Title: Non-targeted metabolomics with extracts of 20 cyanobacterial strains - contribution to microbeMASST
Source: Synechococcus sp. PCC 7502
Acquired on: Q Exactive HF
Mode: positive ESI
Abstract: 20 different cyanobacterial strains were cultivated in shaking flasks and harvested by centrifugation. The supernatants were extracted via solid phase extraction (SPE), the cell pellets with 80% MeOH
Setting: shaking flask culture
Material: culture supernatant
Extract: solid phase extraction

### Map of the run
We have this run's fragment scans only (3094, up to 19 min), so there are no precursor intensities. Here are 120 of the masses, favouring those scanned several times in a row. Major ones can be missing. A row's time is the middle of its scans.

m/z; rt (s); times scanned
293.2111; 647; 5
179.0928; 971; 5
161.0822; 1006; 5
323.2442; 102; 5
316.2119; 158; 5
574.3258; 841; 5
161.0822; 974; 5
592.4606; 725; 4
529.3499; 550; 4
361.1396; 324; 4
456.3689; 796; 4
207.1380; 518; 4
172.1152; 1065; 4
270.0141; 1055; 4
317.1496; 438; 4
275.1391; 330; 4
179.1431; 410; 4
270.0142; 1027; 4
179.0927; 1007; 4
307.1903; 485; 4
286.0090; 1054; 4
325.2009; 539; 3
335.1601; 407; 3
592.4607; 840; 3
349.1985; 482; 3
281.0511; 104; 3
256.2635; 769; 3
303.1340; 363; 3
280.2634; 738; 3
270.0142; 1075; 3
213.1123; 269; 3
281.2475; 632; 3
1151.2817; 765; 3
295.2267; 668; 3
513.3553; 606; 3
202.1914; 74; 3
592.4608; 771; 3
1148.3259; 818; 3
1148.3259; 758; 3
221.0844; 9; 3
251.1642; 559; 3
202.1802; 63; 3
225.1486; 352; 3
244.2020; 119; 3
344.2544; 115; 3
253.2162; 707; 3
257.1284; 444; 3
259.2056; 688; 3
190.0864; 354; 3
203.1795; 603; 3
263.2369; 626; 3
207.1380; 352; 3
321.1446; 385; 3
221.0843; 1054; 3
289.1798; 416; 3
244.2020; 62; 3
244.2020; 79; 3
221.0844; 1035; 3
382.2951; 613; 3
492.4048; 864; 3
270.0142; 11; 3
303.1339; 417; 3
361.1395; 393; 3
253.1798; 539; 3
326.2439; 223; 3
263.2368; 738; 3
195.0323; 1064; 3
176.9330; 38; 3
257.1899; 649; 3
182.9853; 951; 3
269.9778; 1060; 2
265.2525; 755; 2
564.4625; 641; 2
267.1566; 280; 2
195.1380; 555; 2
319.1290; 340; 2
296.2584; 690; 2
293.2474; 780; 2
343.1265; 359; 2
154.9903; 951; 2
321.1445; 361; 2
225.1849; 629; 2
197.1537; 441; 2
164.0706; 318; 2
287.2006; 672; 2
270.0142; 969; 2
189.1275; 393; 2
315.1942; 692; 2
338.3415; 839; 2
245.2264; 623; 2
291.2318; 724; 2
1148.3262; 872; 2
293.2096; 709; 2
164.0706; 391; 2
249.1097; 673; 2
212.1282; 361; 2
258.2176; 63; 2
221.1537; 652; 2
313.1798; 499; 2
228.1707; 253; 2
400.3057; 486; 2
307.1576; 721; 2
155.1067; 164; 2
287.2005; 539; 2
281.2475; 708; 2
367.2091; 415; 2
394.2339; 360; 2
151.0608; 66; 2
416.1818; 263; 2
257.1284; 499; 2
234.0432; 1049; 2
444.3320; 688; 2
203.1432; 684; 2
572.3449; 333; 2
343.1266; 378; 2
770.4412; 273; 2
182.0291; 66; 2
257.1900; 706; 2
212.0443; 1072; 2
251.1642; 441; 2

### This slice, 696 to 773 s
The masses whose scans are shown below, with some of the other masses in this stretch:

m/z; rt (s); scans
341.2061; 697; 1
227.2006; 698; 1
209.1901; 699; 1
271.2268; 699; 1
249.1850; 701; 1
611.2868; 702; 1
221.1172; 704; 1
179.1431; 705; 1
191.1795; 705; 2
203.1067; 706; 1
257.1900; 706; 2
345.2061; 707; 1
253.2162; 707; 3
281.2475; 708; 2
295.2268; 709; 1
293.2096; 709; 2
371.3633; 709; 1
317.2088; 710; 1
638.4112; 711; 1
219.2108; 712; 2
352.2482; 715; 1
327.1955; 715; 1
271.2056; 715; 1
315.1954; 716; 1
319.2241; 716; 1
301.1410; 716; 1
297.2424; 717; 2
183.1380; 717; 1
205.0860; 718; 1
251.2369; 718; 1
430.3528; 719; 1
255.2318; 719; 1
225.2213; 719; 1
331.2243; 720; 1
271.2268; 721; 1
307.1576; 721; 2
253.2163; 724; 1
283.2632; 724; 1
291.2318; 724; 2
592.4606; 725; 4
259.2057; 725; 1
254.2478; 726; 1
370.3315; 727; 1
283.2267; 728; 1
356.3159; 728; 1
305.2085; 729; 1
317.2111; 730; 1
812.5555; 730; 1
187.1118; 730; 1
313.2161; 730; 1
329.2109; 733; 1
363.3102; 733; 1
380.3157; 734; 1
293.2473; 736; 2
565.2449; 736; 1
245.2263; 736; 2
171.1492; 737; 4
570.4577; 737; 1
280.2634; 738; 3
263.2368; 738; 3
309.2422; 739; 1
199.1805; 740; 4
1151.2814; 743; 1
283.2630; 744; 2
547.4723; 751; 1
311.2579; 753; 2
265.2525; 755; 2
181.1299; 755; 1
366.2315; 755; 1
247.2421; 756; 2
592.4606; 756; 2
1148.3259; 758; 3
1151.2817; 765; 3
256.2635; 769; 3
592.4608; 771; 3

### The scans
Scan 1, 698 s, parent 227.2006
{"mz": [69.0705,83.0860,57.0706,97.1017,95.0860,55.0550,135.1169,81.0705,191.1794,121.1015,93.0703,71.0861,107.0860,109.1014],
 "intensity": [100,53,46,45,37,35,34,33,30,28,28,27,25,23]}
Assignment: Composition C14H27O2+; not identified further.
Peak assignments:
- 191.1794: C14H23+
- 121.1015: C9H13+
- 109.1014: C8H13+
- 107.0860: C8H11+
- 97.1017: C7H13+
- 95.0860: C7H11+
- 93.0703: C7H9+
- 83.0860: C6H11+
- 81.0705: C6H9+
- 71.0861: C5H11+
- 69.0705: C5H9+
- 57.0706: C4H9+
- 55.0550: C4H7+

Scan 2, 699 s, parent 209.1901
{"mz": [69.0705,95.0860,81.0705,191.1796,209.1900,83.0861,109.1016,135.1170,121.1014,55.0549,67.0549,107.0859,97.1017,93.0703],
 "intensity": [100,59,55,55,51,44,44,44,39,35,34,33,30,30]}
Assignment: Composition C14H25O+; not identified further.
Peak assignments:
- 209.1900: C14H25O+ precursor
- 191.1796: C14H23+
- 135.1170: C10H15+
- 121.1014: C9H13+
- 109.1016: C8H13+
- 107.0859: C8H11+
- 97.1017: C7H13+
- 95.0860: C7H11+
- 93.0703: C7H9+
- 83.0861: C6H11+
- 81.0705: C6H9+
- 69.0705: C5H9+
- 67.0549: C5H7+
- 55.0549: C4H7+

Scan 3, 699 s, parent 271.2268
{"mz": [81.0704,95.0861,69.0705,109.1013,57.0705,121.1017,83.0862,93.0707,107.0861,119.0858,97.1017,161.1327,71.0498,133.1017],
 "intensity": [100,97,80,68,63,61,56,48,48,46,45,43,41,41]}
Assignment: Level 3: related to FA 18:2;O, with -C2H2 (-26.0157 Da). Formula C16H30O3, [M+H]+. The formula is firmer than the structure.
Peak assignments:
- 133.1017: C10H13+
- 121.1017: C9H13+
- 119.0858: C9H11+
- 109.1013: C8H13+
- 107.0861: C8H11+
- 97.1017: C7H13+
- 95.0861: C7H11+
- 93.0707: C7H9+
- 83.0862: C6H11+
- 81.0704: C6H9+
- 71.0498: C4H7O+
- 69.0705: C5H9+
- 57.0705: C4H9+

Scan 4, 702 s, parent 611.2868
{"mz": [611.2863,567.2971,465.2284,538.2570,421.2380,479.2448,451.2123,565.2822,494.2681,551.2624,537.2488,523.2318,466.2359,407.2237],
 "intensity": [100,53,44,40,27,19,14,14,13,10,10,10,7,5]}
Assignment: C35H39N4O6+; most likely C35H38N4O6 as [M+H]+. No structure assigned.
Ranked candidates for C35H38N4O6 [M+H]+:
- CCC1=C(C)C2=NC1=CC1=NC(=C(CC(=O)OC)C3=NC(=CC4=NC(=C2)C(CC)=C4C)C(C)C3CCC(=O)O)C(C(=O)O)=C1C (in silico) 0.06
- CCC1c2cc3[nH]c4c(c3C)C(=O)C(C(=O)O)c4c3nc(cc4[nH]c(cc(n2)C1C)c(C(C)=O)c4C)C(C)C3CCC(=O)OC 0.06
- none of these 0.88
Peak assignments:
- 611.2863: C35H39N4O6+ precursor
- 567.2971: C34H39N4O4+
- 565.2822: C34H37N4O4+
- 466.2359: C26H32N3O5+
- 465.2284: C28H33O6+
- 451.2123: C27H31O6+
- 421.2380: C27H33O4+

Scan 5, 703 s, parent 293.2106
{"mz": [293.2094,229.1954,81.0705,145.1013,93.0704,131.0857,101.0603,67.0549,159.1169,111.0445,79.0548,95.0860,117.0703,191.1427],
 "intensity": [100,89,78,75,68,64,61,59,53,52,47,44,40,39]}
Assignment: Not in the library, but it fragments like FA 20:4;O offset by -28.0313 = -C2H4. Formula C18H28O3, [M+H]+. The formula is firmer than the structure.
Peak assignments:
- 293.2094: C18H29O3+ precursor
- 229.1954: C17H25+
- 159.1169: C12H15+
- 145.1013: C11H13+
- 131.0857: C10H11+
- 117.0703: C9H9+
- 111.0445: C6H7O2+
- 101.0603: C5H9O2+
- 95.0860: C7H11+
- 93.0704: C7H9+
- 81.0705: C6H9+
- 79.0548: C6H7+
- 67.0549: C5H7+

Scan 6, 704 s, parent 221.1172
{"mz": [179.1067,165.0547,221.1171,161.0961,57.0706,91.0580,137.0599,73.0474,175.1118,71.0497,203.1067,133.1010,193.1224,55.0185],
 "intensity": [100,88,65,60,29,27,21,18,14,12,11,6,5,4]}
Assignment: Composition C13H17O3+; not identified further.
Peak assignments:
- 221.1171: C13H17O3+ precursor
- 203.1067: C13H15O2+
- 193.1224: C12H17O2+
- 179.1067: C11H15O2+
- 175.1118: C12H15O+
- 165.0547: C9H9O3+
- 161.0961: C11H13O+
- 137.0599: C8H9O2+
- 133.1010: C10H13+
- 71.0497: C4H7O+
- 57.0706: C4H9+
- 55.0185: C3H3O+

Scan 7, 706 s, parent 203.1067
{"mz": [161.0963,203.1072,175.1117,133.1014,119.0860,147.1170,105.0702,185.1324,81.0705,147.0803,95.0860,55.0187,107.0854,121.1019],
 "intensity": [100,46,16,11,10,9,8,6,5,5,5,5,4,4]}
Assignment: Composition C13H15O2+; not identified further.
Peak assignments:
- 203.1072: C13H15O2+ precursor
- 175.1117: C12H15O+
- 161.0963: C11H13O+
- 147.1170: C11H15+
- 147.0803: C10H11O+
- 133.1014: C10H13+
- 119.0860: C9H11+
- 107.0854: C8H11+
- 105.0702: C8H9+
- 95.0860: C7H11+
- 81.0705: C6H9+
- 55.0187: C3H3O+

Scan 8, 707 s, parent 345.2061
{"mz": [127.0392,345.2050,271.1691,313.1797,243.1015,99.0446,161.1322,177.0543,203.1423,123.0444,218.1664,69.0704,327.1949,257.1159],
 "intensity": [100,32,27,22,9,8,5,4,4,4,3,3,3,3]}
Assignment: Composition C21H29O4+; not identified further.
Peak assignments:
- 345.2050: C21H29O4+ precursor
- 271.1691: C18H23O2+
- 243.1015: C15H15O3+
- 177.0543: C10H9O3+
- 161.1322: C12H17+
- 127.0392: C6H7O3+
- 99.0446: C5H7O2+

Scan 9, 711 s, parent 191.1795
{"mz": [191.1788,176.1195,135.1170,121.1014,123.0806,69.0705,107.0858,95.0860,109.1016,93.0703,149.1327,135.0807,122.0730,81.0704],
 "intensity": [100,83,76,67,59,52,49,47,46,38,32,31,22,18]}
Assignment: Composition C14H23+; not identified further.
Peak assignments:
- 191.1788: C14H23+ precursor
- 149.1327: C11H17+
- 135.1170: C10H15+
- 121.1014: C9H13+
- 109.1016: C8H13+
- 107.0858: C8H11+
- 95.0860: C7H11+
- 93.0703: C7H9+
- 81.0704: C6H9+
- 69.0705: C5H9+

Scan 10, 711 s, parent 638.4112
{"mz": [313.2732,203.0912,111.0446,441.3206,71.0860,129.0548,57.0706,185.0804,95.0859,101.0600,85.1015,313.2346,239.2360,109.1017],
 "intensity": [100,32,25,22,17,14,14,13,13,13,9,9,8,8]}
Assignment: Small ions: 129.0548 C6H9O3+, 111.0446 C6H7O2+, 109.1017 C8H13+, 101.0600 C5H9O2+, 95.0859 C7H11+, 85.1015 C6H13+, 71.0860 C5H11+. Formula: undetermined. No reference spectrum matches.

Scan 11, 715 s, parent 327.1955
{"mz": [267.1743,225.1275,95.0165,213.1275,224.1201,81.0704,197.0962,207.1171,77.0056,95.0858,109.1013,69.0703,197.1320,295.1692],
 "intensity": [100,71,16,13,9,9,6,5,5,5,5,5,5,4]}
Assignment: C21H27O3+; most likely C21H26O3 as [M+H]+. No structure assigned.
Ranked candidates:
- COC(=O)C1(C)CCCC2(C)C1=CC(=O)c1cc(C(C)C)ccc12 as [M+H]+ 0.44
- COC(=O)C1(C)CCCC2(C)c3ccc(C(C)C)cc3C(=O)C(O)C12 as [M+H-H2O]+ 0.16
- none of these 0.40
Peak assignments:
- 295.1692: C20H23O2+
- 267.1743: C19H23O+
- 225.1275: C16H17O+
- 213.1275: C15H17O+
- 207.1171: C16H15+
- 197.0962: C14H13O+
- 109.1013: C8H13+
- 95.0858: C7H11+
- 81.0704: C6H9+
- 69.0703: C5H9+

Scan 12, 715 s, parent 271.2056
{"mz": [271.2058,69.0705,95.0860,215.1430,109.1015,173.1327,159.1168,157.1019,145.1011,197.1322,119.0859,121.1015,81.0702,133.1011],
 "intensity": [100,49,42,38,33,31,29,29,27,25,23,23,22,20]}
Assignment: Losses from the precursor: C4H8 to 215.1430. Small ions: 173.1327 C13H17+, 157.1019 C12H13+, 121.1015 C9H13+, 119.0859 C9H11+, 109.1015 C8H13+, 95.0860 C7H11+, 81.0702 C6H9+, 69.0705 C5H9+. Formula: undetermined. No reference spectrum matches.

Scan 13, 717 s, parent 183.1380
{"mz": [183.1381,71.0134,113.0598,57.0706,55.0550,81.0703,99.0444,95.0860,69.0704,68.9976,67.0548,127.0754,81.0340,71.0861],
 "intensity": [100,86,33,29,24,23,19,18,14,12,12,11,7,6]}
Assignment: C11H19O2+; most likely C11H18O2 as [M+H]+. No structure assigned.
Ranked candidates for C11H18O2 [M+H]+:
- 2-hexyl-2,3-dihydropyran-4-one, CCCCCCC1CC(=O)C=CO1 0.18
- 4-hexyl-3-hydroxycyclopent-2-en-1-one, CCCCCCC1CC(=O)C=C1O 0.04
- 3-methyl-2-pentyl-2,3-dihydropyran-4-one, CCCCCC1OC=CC(=O)C1C 0.04
- 2-methyl-2-pentyl-3H-pyran-4-one, CCCCCC1(C)CC(=O)C=CO1 0.04
- none of these 0.70
Peak assignments:
- 183.1381: C11H19O2+ precursor
- 127.0754: C7H11O2+
- 113.0598: C6H9O2+
- 99.0444: C5H7O2+
- 95.0860: C7H11+
- 81.0703: C6H9+
- 81.0340: C5H5O+
- 71.0861: C5H11+
- 71.0134: C3H3O2+
- 69.0704: C5H9+
- 68.9976: C3HO2+
- 67.0548: C5H7+
- 57.0706: C4H9+
- 55.0550: C4H7+

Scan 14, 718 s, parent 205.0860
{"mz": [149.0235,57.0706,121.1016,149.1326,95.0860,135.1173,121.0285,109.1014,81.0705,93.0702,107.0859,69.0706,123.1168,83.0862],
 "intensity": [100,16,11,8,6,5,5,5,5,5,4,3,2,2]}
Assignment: Tentatively Monobutyl phthalate, CCCCOC(=O)c1ccccc1C(=O)O (C12H14O4, [M+H-H2O]+).
Ranked candidates for C12H14O4 [M+H-H2O]+:
- Monobutyl phthalate, CCCCOC(=O)c1ccccc1C(=O)O 0.56
- none of these 0.44
Peak assignments:
- 149.0235: C8H5O3+
- 121.1016: C9H13+
- 121.0285: C7H5O2+
- 107.0859: C8H11+
- 93.0702: C7H9+
- 81.0705: C6H9+
- 57.0706: C4H9+

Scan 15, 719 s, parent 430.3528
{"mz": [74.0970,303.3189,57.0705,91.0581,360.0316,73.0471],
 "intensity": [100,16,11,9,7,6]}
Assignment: Ion formula probably C24H48NO5+.
Peak assignments:
- 74.0970: C4H12N+
- 57.0705: C4H9+

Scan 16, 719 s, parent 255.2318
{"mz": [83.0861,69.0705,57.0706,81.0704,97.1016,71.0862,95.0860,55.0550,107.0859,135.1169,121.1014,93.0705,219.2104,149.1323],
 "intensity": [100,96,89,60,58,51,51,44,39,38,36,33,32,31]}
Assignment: Composition C16H31O2+; not identified further.
Peak assignments:
- 135.1169: C10H15+
- 121.1014: C9H13+
- 107.0859: C8H11+
- 97.1016: C7H13+
- 95.0860: C7H11+
- 93.0705: C7H9+
- 83.0861: C6H11+
- 81.0704: C6H9+
- 71.0862: C5H11+
- 69.0705: C5H9+
- 57.0706: C4H9+
- 55.0550: C4H7+

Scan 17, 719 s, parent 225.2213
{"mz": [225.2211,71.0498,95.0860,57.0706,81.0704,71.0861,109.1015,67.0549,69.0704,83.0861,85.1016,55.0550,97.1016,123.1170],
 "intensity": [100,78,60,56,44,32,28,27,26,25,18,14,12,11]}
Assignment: Composition C15H29O+; not identified further.
Ranked candidates:
- pentadec-2-en-4-one, CC=CC(=O)CCCCCCCCCCC as [M+H]+ 0.08
- 2-hydroxypentadecan-4-one, CCCCCCCCCCCC(=O)CC(C)O as [M+H-H2O]+ 0.04
- 1-hydroxypentadecan-4-one, CCCCCCCCCCCC(=O)CCCO as [M+H-H2O]+ 0.03
- pentadec-3-en-2-one, CCCCCCCCCCCC=CC(C)=O as [M+H]+ 0.03
- none of these 0.82
Peak assignments:
- 225.2211: C15H29O+ precursor
- 123.1170: C9H15+
- 109.1015: C8H13+
- 97.1016: C7H13+
- 95.0860: C7H11+
- 85.1016: C6H13+
- 83.0861: C6H11+
- 81.0704: C6H9+
- 71.0861: C5H11+
- 71.0498: C4H7O+
- 69.0704: C5H9+
- 67.0549: C5H7+
- 57.0706: C4H9+
- 55.0550: C4H7+

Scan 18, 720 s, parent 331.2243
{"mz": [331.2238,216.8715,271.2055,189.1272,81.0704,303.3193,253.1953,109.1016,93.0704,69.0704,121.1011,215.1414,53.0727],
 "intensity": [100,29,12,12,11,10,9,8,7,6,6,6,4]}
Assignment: Composition C19H32NaO3+; not identified further. This ion alone may not settle the call.
Peak assignments:
- 331.2238: C19H32NaO3+ precursor
- 271.2055: C19H27O+
- 253.1953: C19H25+
- 215.1414: C13H20NaO+
- 189.1272: C13H17O+
- 121.1011: C9H13+
- 109.1016: C8H13+
- 93.0704: C7H9+
- 81.0704: C6H9+
- 69.0704: C5H9+

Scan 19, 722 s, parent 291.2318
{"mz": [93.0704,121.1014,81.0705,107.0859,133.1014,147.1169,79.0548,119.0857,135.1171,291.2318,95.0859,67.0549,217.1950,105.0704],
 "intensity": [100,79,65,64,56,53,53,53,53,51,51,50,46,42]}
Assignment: Composition C19H31O2+; not identified further.
Peak assignments:
- 291.2318: C19H31O2+ precursor
- 217.1950: C16H25+
- 147.1169: C11H15+
- 135.1171: C10H15+
- 133.1014: C10H13+
- 121.1014: C9H13+
- 119.0857: C9H11+
- 107.0859: C8H11+
- 105.0704: C8H9+
- 95.0859: C7H11+
- 93.0704: C7H9+
- 81.0705: C6H9+
- 79.0548: C6H7+
- 67.0549: C5H7+

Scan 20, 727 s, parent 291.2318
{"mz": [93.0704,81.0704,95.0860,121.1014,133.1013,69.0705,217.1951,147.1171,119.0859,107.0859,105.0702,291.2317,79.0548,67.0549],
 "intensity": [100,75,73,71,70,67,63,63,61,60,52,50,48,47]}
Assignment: Composition C19H31O2+; not identified further.
Peak assignments:
- 291.2317: C19H31O2+ precursor
- 217.1951: C16H25+
- 147.1171: C11H15+
- 133.1013: C10H13+
- 121.1014: C9H13+
- 119.0859: C9H11+
- 107.0859: C8H11+
- 105.0702: C8H9+
- 95.0860: C7H11+
- 93.0704: C7H9+
- 81.0704: C6H9+
- 79.0548: C6H7+
- 69.0705: C5H9+
- 67.0549: C5H7+

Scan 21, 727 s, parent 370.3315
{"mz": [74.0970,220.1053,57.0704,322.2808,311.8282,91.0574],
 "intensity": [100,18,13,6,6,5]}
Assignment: Composition C22H44NO3+; not identified further.
Peak assignments:
- 74.0970: C4H12N+
- 57.0704: C4H9+

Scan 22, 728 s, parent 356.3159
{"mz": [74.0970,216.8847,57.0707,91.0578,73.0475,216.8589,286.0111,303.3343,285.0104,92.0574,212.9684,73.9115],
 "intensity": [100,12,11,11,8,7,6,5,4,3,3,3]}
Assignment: Composition C21H42NO3+; not identified further.
Peak assignments:
- 74.0970: C4H12N+
- 57.0707: C4H9+

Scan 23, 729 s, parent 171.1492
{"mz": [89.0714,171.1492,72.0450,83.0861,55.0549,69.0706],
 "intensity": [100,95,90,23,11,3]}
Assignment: C9H19N2O+; most likely C9H18N2O as [M+H]+. No structure assigned.
Ranked candidates for C9H18N2O [M+H]+:
- 3-Cyclohexyl-1,1-dimethylurea, CN(C)C(=O)NC1CCCCC1 0.28
- none of these 0.72
Peak assignments:
- 171.1492: C9H19N2O+ precursor
- 89.0714: C3H9N2O+
- 83.0861: C6H11+
- 72.0450: C3H6NO+
- 55.0549: C4H7+

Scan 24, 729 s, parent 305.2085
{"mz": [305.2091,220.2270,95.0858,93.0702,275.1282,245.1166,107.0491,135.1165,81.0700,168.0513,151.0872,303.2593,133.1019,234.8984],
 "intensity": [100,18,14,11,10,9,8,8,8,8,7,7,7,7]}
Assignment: Composition C17H30NaO3+; not identified further. This ion alone may not settle the call.

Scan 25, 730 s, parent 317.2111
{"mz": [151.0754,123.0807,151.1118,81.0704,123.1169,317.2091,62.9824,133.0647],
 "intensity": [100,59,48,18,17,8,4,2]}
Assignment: Composition C20H29O3+; not identified further.
Peak assignments:
- 317.2091: C20H29O3+ precursor
- 151.1118: C10H15O+
- 151.0754: C9H11O2+
- 123.1169: C9H15+
- 123.0807: C8H11O+
- 81.0704: C6H9+

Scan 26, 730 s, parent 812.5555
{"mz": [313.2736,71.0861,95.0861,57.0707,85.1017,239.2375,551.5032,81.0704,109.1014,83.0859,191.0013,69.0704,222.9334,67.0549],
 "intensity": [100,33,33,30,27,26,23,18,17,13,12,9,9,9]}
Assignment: The fragments point to sulfoquinovosyldiacylglycerol: SQDG 16:0_16:0, C41H78O12S, [M+NH4]+.
Peak assignments:
- 239.2375: C16H31O+
- 191.0013: C6H7O5S+
- 109.1014: C8H13+
- 95.0861: C7H11+
- 85.1017: C6H13+
- 83.0859: C6H11+
- 81.0704: C6H9+
- 71.0861: C5H11+
- 69.0704: C5H9+
- 67.0549: C5H7+
- 57.0707: C4H9+

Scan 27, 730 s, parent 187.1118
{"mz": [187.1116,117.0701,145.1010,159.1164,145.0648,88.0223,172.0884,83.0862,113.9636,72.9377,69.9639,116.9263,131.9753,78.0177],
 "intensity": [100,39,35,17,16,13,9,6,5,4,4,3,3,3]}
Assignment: Composition C13H15O+; not identified further.
Peak assignments:
- 187.1116: C13H15O+ precursor
- 172.0884: C12H12O+•
- 159.1164: C12H15+
- 145.1010: C11H13+
- 145.0648: C10H9O+
- 117.0701: C9H9+
- 83.0862: C6H11+

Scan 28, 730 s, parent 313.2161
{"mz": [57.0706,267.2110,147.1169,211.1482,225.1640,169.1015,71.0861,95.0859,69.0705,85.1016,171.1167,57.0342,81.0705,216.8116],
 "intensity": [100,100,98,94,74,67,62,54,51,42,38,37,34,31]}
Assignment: Composition C21H29O2+; not identified further.
Peak assignments:
- 267.2110: C20H27+
- 225.1640: C17H21+
- 211.1482: C16H19+
- 171.1167: C13H15+
- 169.1015: C13H13+
- 147.1169: C11H15+
- 95.0859: C7H11+
- 85.1016: C6H13+
- 81.0705: C6H9+
- 71.0861: C5H11+
- 69.0705: C5H9+
- 57.0706: C4H9+
- 57.0342: C3H5O+

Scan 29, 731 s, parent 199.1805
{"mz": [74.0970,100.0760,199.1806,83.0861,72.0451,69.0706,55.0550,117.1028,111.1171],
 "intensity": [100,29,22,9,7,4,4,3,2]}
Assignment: C11H23N2O+; most likely C11H22N2O as [M+H]+. No structure assigned. Likely class: Organic carbonic acids and derivatives.
Ranked candidates for C11H22N2O [M+H]+:
- 3-cyclohexyl-1,1-diethylurea, CCN(CC)C(=O)NC1CCCCC1 0.20
- none of these 0.80
Peak assignments:
- 199.1806: C11H23N2O+ precursor
- 100.0760: C5H10NO+
- 83.0861: C6H11+
- 74.0970: C4H12N+
- 72.0451: C3H6NO+
- 69.0706: C5H9+
- 55.0550: C4H7+

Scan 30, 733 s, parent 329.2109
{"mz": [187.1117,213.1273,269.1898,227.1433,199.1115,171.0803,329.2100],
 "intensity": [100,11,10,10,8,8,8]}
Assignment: C21H29O3+; most likely C21H28O3 as [M+H]+. No structure assigned. Likely class: Prenol lipids.
Ranked candidates for C21H28O3 [M+H]+:
- methyl 7-oxodehydroabietate, COC(=O)C1(C)CCCC2(C)c3ccc(C(C)C)cc3C(=O)CC12 0.49
- COC(=O)C1(C)CCCC2(C)c3cc(O)c(C(C)C)cc3C=CC12 0.14
- C=C(C)c1cc(O)cc2c1CCC1C(C)(C(=O)OC)CCCC21C 0.06
- none of these 0.31
Peak assignments:
- 329.2100: C21H29O3+ precursor
- 227.1433: C16H19O+
- 213.1273: C15H17O+
- 199.1115: C14H15O+
- 187.1117: C13H15O+
- 171.0803: C12H11O+

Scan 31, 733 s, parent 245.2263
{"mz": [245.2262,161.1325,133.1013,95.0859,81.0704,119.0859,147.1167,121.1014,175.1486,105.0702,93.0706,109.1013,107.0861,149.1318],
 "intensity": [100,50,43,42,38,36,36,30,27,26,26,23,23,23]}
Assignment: Composition C18H29+; not identified further.
Peak assignments:
- 245.2262: C18H29+ precursor
- 175.1486: C13H19+
- 161.1325: C12H17+
- 147.1167: C11H15+
- 133.1013: C10H13+
- 121.1014: C9H13+
- 119.0859: C9H11+
- 109.1013: C8H13+
- 107.0861: C8H11+
- 105.0702: C8H9+
- 95.0859: C7H11+
- 93.0706: C7H9+
- 81.0704: C6H9+

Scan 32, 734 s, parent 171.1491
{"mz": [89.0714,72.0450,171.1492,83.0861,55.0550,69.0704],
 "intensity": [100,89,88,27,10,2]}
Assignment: C9H19N2O+; most likely C9H18N2O as [M+H]+. No structure assigned.
Ranked candidates for C9H18N2O [M+H]+:
- 3-Cyclohexyl-1,1-dimethylurea, CN(C)C(=O)NC1CCCCC1 0.28
- none of these 0.72
Peak assignments:
- 171.1492: C9H19N2O+ precursor
- 89.0714: C3H9N2O+
- 83.0861: C6H11+
- 72.0450: C3H6NO+
- 55.0550: C4H7+

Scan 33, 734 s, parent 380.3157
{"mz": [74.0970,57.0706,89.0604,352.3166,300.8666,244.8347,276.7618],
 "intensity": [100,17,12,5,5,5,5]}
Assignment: Composition C23H42NO3+; not identified further.
Peak assignments:
- 74.0970: C4H12N+
- 57.0706: C4H9+

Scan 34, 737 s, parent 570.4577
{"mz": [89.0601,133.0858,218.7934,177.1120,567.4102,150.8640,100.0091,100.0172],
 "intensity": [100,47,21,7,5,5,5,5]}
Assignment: C29H64NO9+; most likely C29H60O9 as [M+NH4]+. No structure assigned.
Ranked candidates for C29H60O9 [M+NH4]+:
- CCCCCCCCCCCC(C)OCCOCCOCCOCCOCCOCCOCCOCCO 0.26
- CCCCCCCCCCCCCOCCOCCOCCOCCOCCOCCOCCOCCO 0.14
- CCCCCCCCCCC(CC)OCCOCCOCCOCCOCCOCCOCCOCCO (in silico) 0.04
- CCCCCCC(CCCCCC)OCCOCCOCCOCCOCCOCCOCCOCCO (in silico) 0.03
- none of these 0.53
Peak assignments:
- 177.1120: C8H17O4+
- 133.0858: C6H13O3+
- 89.0601: C4H9O2+

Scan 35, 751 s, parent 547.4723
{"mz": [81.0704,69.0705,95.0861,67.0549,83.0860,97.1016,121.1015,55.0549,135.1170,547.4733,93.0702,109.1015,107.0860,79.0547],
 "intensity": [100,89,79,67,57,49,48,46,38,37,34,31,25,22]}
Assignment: Composition C35H63O4+; not identified further.
Peak assignments:
- 547.4733: C35H63O4+ precursor
- 135.1170: C10H15+
- 121.1015: C9H13+
- 109.1015: C8H13+
- 107.0860: C8H11+
- 97.1016: C7H13+
- 95.0861: C7H11+
- 93.0702: C7H9+
- 83.0860: C6H11+
- 81.0704: C6H9+
- 79.0547: C6H7+
- 69.0705: C5H9+
- 67.0549: C5H7+
- 55.0549: C4H7+

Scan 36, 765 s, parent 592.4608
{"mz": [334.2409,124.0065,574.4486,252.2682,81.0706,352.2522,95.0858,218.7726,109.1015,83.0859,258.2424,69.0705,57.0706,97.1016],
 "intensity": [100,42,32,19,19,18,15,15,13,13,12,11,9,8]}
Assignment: Composition C32H66NO6S+; not identified further.

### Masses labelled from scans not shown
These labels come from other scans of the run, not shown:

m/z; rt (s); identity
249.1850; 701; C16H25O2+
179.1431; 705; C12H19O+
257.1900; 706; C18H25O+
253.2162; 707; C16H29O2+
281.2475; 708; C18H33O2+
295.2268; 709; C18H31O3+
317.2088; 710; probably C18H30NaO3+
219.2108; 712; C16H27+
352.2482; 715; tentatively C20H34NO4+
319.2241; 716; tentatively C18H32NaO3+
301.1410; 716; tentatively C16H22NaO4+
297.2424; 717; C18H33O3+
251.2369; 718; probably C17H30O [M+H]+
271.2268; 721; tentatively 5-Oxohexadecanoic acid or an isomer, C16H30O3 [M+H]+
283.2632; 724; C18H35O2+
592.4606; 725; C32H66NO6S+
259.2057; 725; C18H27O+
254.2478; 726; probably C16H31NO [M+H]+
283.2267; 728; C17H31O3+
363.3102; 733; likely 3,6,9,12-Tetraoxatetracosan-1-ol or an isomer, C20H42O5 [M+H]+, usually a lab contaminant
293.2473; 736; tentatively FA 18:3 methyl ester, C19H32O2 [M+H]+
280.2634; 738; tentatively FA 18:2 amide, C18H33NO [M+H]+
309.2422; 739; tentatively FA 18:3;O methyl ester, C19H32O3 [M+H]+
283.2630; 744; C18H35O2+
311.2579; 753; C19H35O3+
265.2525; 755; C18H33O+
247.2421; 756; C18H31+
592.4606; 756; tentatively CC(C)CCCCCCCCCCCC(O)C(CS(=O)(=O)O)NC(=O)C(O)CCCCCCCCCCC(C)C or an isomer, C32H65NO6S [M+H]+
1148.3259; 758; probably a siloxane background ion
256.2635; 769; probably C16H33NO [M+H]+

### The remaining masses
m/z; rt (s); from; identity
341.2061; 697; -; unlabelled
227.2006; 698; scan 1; C14H27O2+
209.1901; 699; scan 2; C14H25O+
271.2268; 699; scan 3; probably C16H30O3 [M+H]+
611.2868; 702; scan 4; probably C35H38N4O6 [M+H]+
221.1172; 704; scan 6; C13H17O3+
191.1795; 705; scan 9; C14H23+
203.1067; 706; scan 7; C13H15O2+
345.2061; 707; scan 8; C21H29O4+
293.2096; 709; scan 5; probably C18H28O3 [M+H]+
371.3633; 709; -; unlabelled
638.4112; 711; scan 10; unlabelled
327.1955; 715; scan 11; probably C21H26O3 [M+H]+
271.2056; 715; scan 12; unlabelled
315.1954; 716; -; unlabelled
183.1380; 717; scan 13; probably C11H18O2 [M+H]+
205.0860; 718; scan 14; tentatively Monobutyl phthalate, C12H14O4 [M+H-H2O]+, usually a lab contaminant
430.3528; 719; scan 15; tentatively C24H48NO5+
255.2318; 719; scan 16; C16H31O2+
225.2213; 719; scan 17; C15H29O+
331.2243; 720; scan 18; probably C19H32NaO3+
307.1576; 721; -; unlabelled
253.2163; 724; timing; probably [M+H-H2O]+ of the molecule that gives 271.2268 (tentatively 5-Oxohexadecanoic acid or an isomer)
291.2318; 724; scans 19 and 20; C19H31O2+
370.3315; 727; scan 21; C22H44NO3+
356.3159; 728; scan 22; C21H42NO3+
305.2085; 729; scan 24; probably C17H30NaO3+
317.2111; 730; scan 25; C20H29O3+
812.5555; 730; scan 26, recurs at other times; SQDG 16:0_16:0, C41H78O12S [M+NH4]+ (perhaps background, or a peak's tail)
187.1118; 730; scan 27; C13H15O+
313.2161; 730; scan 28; C21H29O2+
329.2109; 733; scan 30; probably C21H28O3 [M+H]+
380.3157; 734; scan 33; C23H42NO3+
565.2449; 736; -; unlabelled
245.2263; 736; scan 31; C18H29+
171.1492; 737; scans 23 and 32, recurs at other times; probably C9H18N2O [M+H]+ (perhaps background, or a peak's tail)
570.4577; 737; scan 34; probably C29H60O9 [M+NH4]+
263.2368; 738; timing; probably [M+H-NH3]+ of the molecule that gives 280.2634 (tentatively FA 18:2 amide)
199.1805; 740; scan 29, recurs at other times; probably C11H22N2O [M+H]+ (perhaps background, or a peak's tail)
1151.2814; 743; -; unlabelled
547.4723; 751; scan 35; C35H63O4+
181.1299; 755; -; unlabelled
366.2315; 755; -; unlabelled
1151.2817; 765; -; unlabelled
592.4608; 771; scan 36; probably C32H66NO6S+

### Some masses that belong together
- At 721 s, 2 masses probably come from one molecule, tentatively 5-Oxohexadecanoic acid or an isomer (C16H30O3): 271.2268 [M+H]+ and 253.2163 [M+H-H2O]+.
- At 738 s, 2 masses probably come from one molecule, tentatively FA 18:2 amide (C18H33NO): 280.2634 [M+H]+ and 263.2368 [M+H-NH3]+.